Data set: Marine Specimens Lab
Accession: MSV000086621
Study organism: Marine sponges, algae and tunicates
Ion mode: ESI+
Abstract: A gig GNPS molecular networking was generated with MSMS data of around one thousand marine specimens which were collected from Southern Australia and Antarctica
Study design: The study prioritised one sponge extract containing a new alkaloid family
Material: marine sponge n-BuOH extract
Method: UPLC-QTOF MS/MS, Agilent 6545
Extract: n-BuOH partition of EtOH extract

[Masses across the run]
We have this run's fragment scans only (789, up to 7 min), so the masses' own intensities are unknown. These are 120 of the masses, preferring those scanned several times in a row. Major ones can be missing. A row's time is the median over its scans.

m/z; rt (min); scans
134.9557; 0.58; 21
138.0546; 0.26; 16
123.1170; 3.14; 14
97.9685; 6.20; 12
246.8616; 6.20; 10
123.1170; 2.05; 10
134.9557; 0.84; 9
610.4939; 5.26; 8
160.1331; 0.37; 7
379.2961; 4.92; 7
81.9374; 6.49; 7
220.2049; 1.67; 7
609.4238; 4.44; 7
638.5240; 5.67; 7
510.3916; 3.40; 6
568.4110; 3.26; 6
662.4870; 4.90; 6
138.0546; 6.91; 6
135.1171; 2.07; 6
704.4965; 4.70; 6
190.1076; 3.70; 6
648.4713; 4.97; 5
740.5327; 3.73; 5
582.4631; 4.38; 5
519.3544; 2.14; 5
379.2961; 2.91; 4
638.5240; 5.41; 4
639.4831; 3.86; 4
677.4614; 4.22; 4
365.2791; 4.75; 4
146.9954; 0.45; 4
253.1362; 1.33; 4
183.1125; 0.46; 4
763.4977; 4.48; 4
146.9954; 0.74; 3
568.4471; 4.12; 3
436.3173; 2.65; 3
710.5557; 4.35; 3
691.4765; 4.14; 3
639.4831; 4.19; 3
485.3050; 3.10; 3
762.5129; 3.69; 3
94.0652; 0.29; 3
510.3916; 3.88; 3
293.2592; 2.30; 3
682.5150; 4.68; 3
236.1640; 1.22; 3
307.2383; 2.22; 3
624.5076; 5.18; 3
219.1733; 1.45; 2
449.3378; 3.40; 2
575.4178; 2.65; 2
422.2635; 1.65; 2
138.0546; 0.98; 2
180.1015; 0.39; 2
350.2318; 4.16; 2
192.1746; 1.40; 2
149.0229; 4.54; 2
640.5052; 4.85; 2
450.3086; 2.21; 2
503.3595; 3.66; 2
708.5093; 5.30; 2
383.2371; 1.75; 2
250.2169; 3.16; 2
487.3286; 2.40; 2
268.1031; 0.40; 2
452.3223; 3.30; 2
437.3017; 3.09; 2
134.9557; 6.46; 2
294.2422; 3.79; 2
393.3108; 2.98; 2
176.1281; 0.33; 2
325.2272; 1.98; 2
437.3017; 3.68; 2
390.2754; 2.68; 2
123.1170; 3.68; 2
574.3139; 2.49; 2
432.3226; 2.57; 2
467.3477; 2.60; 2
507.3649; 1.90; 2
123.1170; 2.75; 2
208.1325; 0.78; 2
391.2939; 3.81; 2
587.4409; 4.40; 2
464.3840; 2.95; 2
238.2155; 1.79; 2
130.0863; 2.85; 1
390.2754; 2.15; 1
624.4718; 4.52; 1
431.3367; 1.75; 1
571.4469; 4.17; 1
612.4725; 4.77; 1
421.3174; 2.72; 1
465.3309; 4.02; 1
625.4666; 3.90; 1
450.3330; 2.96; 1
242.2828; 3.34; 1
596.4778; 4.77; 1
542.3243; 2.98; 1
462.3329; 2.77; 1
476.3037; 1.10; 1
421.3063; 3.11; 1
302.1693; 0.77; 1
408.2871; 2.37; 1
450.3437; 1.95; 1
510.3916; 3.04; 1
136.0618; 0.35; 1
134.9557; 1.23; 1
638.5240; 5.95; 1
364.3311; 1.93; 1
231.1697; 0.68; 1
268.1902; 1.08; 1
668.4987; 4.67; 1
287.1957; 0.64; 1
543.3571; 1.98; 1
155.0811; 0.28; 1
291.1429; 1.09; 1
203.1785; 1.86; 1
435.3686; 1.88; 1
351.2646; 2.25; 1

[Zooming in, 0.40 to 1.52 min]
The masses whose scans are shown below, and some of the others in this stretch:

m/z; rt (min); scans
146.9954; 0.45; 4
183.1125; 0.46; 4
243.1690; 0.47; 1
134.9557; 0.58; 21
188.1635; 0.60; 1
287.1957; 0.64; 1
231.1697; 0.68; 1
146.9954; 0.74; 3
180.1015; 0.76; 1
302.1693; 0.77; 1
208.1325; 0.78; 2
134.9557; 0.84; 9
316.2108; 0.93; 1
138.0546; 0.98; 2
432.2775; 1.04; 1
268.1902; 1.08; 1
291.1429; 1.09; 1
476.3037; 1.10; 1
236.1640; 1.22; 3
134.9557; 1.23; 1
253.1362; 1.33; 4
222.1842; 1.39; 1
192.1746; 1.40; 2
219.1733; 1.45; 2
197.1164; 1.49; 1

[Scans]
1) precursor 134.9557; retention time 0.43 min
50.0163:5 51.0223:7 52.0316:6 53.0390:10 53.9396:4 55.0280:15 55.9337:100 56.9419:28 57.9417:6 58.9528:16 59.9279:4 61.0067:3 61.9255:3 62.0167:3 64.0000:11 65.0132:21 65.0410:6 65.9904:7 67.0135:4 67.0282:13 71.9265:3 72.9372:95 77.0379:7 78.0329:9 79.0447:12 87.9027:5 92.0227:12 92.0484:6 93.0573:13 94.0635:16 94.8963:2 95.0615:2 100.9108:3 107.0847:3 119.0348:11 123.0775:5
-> Likely iron adduct ion: FeC2H7OS+.

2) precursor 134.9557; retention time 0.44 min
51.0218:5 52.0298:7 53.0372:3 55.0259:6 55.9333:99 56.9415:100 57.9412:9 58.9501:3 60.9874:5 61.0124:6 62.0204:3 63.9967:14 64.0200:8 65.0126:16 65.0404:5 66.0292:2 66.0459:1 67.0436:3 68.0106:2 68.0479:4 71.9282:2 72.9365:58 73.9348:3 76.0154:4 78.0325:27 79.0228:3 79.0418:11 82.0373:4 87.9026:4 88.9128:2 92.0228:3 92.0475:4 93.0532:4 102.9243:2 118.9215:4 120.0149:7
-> Likely iron adduct ion: FeC2H7OS+.

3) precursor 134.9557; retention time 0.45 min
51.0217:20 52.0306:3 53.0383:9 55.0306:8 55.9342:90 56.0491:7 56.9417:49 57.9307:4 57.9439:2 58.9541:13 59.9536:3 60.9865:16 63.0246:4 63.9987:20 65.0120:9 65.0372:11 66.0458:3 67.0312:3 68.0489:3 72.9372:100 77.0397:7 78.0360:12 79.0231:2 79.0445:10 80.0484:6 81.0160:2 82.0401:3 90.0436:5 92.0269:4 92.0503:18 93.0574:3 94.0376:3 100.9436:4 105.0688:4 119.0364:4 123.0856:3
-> Likely iron adduct ion: FeC2H7OS+.

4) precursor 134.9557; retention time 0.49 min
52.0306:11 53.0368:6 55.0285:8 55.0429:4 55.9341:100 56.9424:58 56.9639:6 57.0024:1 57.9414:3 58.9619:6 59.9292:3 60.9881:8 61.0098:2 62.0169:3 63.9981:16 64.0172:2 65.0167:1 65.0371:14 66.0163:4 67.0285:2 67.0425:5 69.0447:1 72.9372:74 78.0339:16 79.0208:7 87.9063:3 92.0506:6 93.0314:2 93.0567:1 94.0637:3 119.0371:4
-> Likely iron adduct ion: FeC2H7OS+.

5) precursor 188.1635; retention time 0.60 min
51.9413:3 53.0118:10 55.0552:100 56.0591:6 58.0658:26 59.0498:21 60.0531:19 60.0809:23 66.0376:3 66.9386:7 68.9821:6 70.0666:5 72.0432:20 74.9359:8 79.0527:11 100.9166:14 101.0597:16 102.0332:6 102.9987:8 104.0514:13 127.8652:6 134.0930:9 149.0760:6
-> C10H22NO2+; most likely C10H21NO2 as [M+H]+. No structure assigned.
Peak assignments:
- 101.0597 C5H9O2+
- 79.0527 C6H7+
- 72.0432 C3H6NO+
- 70.0666 C4H8N+
- 60.0809 C3H10N+
- 59.0498 C3H7O+
- 58.0658 C3H8N+
- 55.0552 C4H7+

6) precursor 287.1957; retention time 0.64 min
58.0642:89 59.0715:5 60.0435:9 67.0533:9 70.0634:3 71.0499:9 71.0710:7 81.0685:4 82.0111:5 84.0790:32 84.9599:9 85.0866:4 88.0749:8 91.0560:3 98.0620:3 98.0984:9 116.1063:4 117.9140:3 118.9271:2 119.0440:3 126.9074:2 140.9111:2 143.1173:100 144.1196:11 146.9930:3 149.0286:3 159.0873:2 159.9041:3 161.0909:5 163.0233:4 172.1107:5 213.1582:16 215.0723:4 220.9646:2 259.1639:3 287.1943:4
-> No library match. No confident formula. Low-mass fragments fit 88.0749 C4H10NO+, 60.0435 C2H6NO+, 58.0642 C3H8N+.

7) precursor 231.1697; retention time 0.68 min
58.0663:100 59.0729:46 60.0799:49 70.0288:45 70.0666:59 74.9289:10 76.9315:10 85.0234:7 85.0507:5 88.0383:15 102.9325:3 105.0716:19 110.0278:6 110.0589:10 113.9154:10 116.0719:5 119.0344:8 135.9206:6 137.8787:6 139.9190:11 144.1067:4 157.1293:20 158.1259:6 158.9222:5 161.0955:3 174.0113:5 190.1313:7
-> C11H23N2O3+; most likely C11H22N2O3 as [M+H]+. No structure assigned.
Peak assignments:
- 116.0719 C5H10NO2+
- 110.0589 C6H8NO+
- 88.0383 C3H6NO2+
- 70.0288 C3H4NO+
- 60.0799 C3H10N+
- 58.0663 C3H8N+

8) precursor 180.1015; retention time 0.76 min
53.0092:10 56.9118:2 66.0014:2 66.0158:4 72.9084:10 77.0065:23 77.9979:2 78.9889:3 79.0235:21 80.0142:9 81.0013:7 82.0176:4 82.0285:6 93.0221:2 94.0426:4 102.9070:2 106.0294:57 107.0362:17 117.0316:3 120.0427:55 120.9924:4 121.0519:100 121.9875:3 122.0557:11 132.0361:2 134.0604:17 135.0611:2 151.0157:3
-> C10H14NO2+; most likely C10H13NO2 as [M+H]+. No structure assigned.
Peak assignments:
- 134.0604 C8H8NO+
- 120.0427 C7H6NO+
- 106.0294 C6H4NO+
- 82.0285 C4H4NO+
- 80.0142 C4H2NO+

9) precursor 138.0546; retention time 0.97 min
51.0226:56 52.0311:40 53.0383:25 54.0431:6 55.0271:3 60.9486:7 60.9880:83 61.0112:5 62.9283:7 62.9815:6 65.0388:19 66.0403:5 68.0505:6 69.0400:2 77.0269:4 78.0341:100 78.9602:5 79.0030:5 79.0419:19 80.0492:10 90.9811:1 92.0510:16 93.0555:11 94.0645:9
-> Composition C7H8NO2+; not identified further. Class: Pyridines and derivatives.
Peak assignments:
- 94.0645 C6H8N+
- 80.0492 C5H6N+
- 78.0341 C5H4N+
- 68.0505 C4H6N+
- 65.0388 C5H5+
- 53.0383 C4H5+
- 51.0226 C4H3+

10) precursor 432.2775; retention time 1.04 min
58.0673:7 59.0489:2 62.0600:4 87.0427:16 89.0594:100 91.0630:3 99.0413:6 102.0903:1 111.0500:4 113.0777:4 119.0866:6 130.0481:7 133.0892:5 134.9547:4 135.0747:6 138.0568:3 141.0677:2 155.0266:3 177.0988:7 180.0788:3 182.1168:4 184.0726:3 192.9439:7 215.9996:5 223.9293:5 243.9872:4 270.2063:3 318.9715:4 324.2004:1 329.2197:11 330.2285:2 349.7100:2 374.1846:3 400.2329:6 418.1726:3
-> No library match. No confident formula. Low-mass fragments fit 89.0594 C4H9O2+, 87.0427 C4H7O2+. Possible markers: 89.0594 (polyethylene glycol unit).

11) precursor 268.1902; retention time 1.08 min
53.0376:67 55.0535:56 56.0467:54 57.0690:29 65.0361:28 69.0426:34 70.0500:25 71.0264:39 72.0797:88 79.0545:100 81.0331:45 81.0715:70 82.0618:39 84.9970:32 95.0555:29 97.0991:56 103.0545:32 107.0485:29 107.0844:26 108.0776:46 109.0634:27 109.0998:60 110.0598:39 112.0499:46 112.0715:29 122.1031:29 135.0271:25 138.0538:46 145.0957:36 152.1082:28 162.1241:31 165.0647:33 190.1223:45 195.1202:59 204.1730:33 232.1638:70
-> C15H26NO3+; most likely C15H25NO3 as [M+H]+. No structure assigned.

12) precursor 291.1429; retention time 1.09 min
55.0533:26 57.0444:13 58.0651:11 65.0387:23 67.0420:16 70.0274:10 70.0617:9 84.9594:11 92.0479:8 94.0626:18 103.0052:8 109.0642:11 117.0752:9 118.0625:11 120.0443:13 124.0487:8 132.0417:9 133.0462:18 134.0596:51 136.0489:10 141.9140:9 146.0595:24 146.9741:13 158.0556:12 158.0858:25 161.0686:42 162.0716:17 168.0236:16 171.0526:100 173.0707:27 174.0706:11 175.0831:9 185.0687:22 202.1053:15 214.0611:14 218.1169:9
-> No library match. No confident formula. Low-mass fragments fit 70.0274 C3H4NO+, 65.0387 C5H5+, 58.0651 C3H8N+, 57.0444 C2H5N2+, 55.0533 C4H7+.

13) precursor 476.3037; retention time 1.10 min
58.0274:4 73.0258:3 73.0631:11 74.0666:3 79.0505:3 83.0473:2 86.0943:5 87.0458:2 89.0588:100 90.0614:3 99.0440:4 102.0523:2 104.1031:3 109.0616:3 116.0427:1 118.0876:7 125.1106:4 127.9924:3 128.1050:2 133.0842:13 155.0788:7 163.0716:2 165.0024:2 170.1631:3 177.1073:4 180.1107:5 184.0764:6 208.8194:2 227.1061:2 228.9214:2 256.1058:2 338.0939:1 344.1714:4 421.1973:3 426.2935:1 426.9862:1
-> [M+NH4]+ of C20H42O11, probably decaethylene glycol, OCCOCCOCCOCCOCCOCCOCCOCCOCCOCCO. Class: Organooxygen compounds.
Ranked candidates for C20H42O11 [M+NH4]+:
- decaethylene glycol, OCCOCCOCCOCCOCCOCCOCCOCCOCCOCCO, p=0.83
- none of these, p=0.17
Peak assignments:
- 184.0764 C12H10NO+
- 89.0588 C4H9O2+ (*CCOCCO)

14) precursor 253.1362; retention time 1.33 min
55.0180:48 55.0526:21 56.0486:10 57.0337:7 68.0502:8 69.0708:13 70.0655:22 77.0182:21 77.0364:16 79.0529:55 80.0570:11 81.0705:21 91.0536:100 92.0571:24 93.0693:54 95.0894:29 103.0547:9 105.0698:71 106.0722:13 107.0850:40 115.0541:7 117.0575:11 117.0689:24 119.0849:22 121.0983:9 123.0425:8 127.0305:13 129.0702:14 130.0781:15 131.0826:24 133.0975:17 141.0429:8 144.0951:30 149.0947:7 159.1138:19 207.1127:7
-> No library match. Ranked ion formulas (unconfirmed): C13H21N2OS+ 0.37. Low-mass fragments fit 129.0702 C10H9+, 105.0698 C8H9+, 103.0547 C8H7+, 81.0705 C6H9+, 70.0655 C4H8N+, 69.0708 C5H9+, 68.0502 C4H6N+, 57.0337 C3H5O+, 56.0486 C3H6N+, 55.0180 C3H3O+. Possible markers: 70.0655 (proline immonium).

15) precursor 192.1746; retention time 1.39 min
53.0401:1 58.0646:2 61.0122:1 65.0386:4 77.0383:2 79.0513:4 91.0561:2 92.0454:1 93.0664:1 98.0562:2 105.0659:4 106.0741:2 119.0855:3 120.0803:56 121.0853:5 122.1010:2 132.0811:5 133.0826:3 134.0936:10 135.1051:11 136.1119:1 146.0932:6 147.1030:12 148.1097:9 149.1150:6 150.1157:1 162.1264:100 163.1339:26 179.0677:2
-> Composition C13H22N+; not identified further.
Peak assignments:
- 162.1264 C11H16N+
- 120.0803 C8H10N+
- 65.0386 C5H5+

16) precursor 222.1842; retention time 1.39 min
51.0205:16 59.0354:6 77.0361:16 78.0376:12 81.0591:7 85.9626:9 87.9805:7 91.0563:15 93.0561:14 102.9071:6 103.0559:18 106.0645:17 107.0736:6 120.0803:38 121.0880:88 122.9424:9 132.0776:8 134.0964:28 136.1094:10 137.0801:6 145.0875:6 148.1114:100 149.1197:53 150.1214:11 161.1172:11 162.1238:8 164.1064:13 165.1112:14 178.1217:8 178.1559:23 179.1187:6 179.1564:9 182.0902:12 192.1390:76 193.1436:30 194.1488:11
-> Composition C14H24NO+; not identified further.
Peak assignments:
- 192.1390 C12H18NO+
- 178.1217 C11H16NO+
- 164.1064 C10H14NO+
- 148.1114 C10H14N+
- 134.0964 C9H12N+
- 120.0803 C8H10N+
- 106.0645 C7H8N+

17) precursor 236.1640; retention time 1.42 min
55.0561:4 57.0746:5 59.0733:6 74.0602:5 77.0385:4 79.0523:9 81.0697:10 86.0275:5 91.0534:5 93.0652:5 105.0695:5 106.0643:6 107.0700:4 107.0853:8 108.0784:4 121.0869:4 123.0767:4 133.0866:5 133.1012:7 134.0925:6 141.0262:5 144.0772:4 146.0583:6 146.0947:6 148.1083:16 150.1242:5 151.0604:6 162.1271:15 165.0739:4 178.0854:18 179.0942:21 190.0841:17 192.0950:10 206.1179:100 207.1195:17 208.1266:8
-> Composition C14H22NO2+; not identified further.
Peak assignments:
- 206.1179 C12H16NO2+
- 178.0854 C10H12NO2+
- 162.1271 C11H16N+
- 133.1012 C10H13+
- 107.0853 C8H11+
- 106.0643 C7H8N+
- 105.0695 C8H9+
- 91.0534 C7H7+
- 81.0697 C6H9+
- 77.0385 C6H5+
- 74.0602 C3H8NO+

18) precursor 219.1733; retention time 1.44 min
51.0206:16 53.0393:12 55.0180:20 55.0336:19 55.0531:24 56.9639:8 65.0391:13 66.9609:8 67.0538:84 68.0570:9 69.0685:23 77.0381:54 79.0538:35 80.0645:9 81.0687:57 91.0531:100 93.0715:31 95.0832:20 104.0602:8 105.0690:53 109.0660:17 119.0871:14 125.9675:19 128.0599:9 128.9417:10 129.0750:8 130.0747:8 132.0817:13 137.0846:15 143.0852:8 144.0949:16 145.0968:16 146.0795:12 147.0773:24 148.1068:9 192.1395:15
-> Composition C15H23O+; not identified further.
Peak assignments:
- 109.0660 C7H9O+
- 105.0690 C8H9+
- 91.0531 C7H7+
- 81.0687 C6H9+
- 79.0538 C6H7+
- 77.0381 C6H5+
- 69.0685 C5H9+
- 67.0538 C5H7+
- 65.0391 C5H5+
- 55.0531 C4H7+
- 55.0180 C3H3O+
- 53.0393 C4H5+

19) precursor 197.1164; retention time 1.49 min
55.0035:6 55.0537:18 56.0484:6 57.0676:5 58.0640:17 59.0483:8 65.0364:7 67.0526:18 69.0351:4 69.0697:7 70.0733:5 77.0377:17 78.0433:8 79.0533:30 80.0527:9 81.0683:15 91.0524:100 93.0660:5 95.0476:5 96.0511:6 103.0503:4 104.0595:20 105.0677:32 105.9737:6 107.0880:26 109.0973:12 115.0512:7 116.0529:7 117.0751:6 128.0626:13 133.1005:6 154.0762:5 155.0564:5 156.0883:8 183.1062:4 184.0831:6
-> Composition C11H17O3+; not identified further. Much of the strong signal is not assigned to this ion.

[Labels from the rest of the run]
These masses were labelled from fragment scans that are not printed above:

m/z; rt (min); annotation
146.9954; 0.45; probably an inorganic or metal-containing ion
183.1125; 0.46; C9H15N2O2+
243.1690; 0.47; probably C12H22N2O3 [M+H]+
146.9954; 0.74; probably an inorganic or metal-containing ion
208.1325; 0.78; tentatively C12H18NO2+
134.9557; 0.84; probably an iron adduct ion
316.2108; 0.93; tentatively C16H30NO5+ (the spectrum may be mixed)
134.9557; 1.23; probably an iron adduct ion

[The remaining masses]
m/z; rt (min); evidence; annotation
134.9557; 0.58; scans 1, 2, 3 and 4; probably an iron adduct ion
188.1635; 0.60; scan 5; probably C10H21NO2 [M+H]+
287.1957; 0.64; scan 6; not assigned
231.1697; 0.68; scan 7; probably C11H22N2O3 [M+H]+
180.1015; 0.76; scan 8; probably C10H13NO2 [M+H]+
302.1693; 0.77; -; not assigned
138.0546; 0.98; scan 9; C7H8NO2+
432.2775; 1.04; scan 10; not assigned
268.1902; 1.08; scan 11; probably C15H25NO3 [M+H]+
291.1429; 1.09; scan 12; not assigned
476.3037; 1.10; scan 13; likely decaethylene glycol, C20H42O11 [M+NH4]+, usually a lab contaminant
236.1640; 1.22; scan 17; C14H22NO2+
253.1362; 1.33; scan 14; not assigned
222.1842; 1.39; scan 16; C14H24NO+
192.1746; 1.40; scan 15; C13H22N+
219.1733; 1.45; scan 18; C15H23O+
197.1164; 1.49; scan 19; probably C11H17O3+ (the spectrum may be mixed)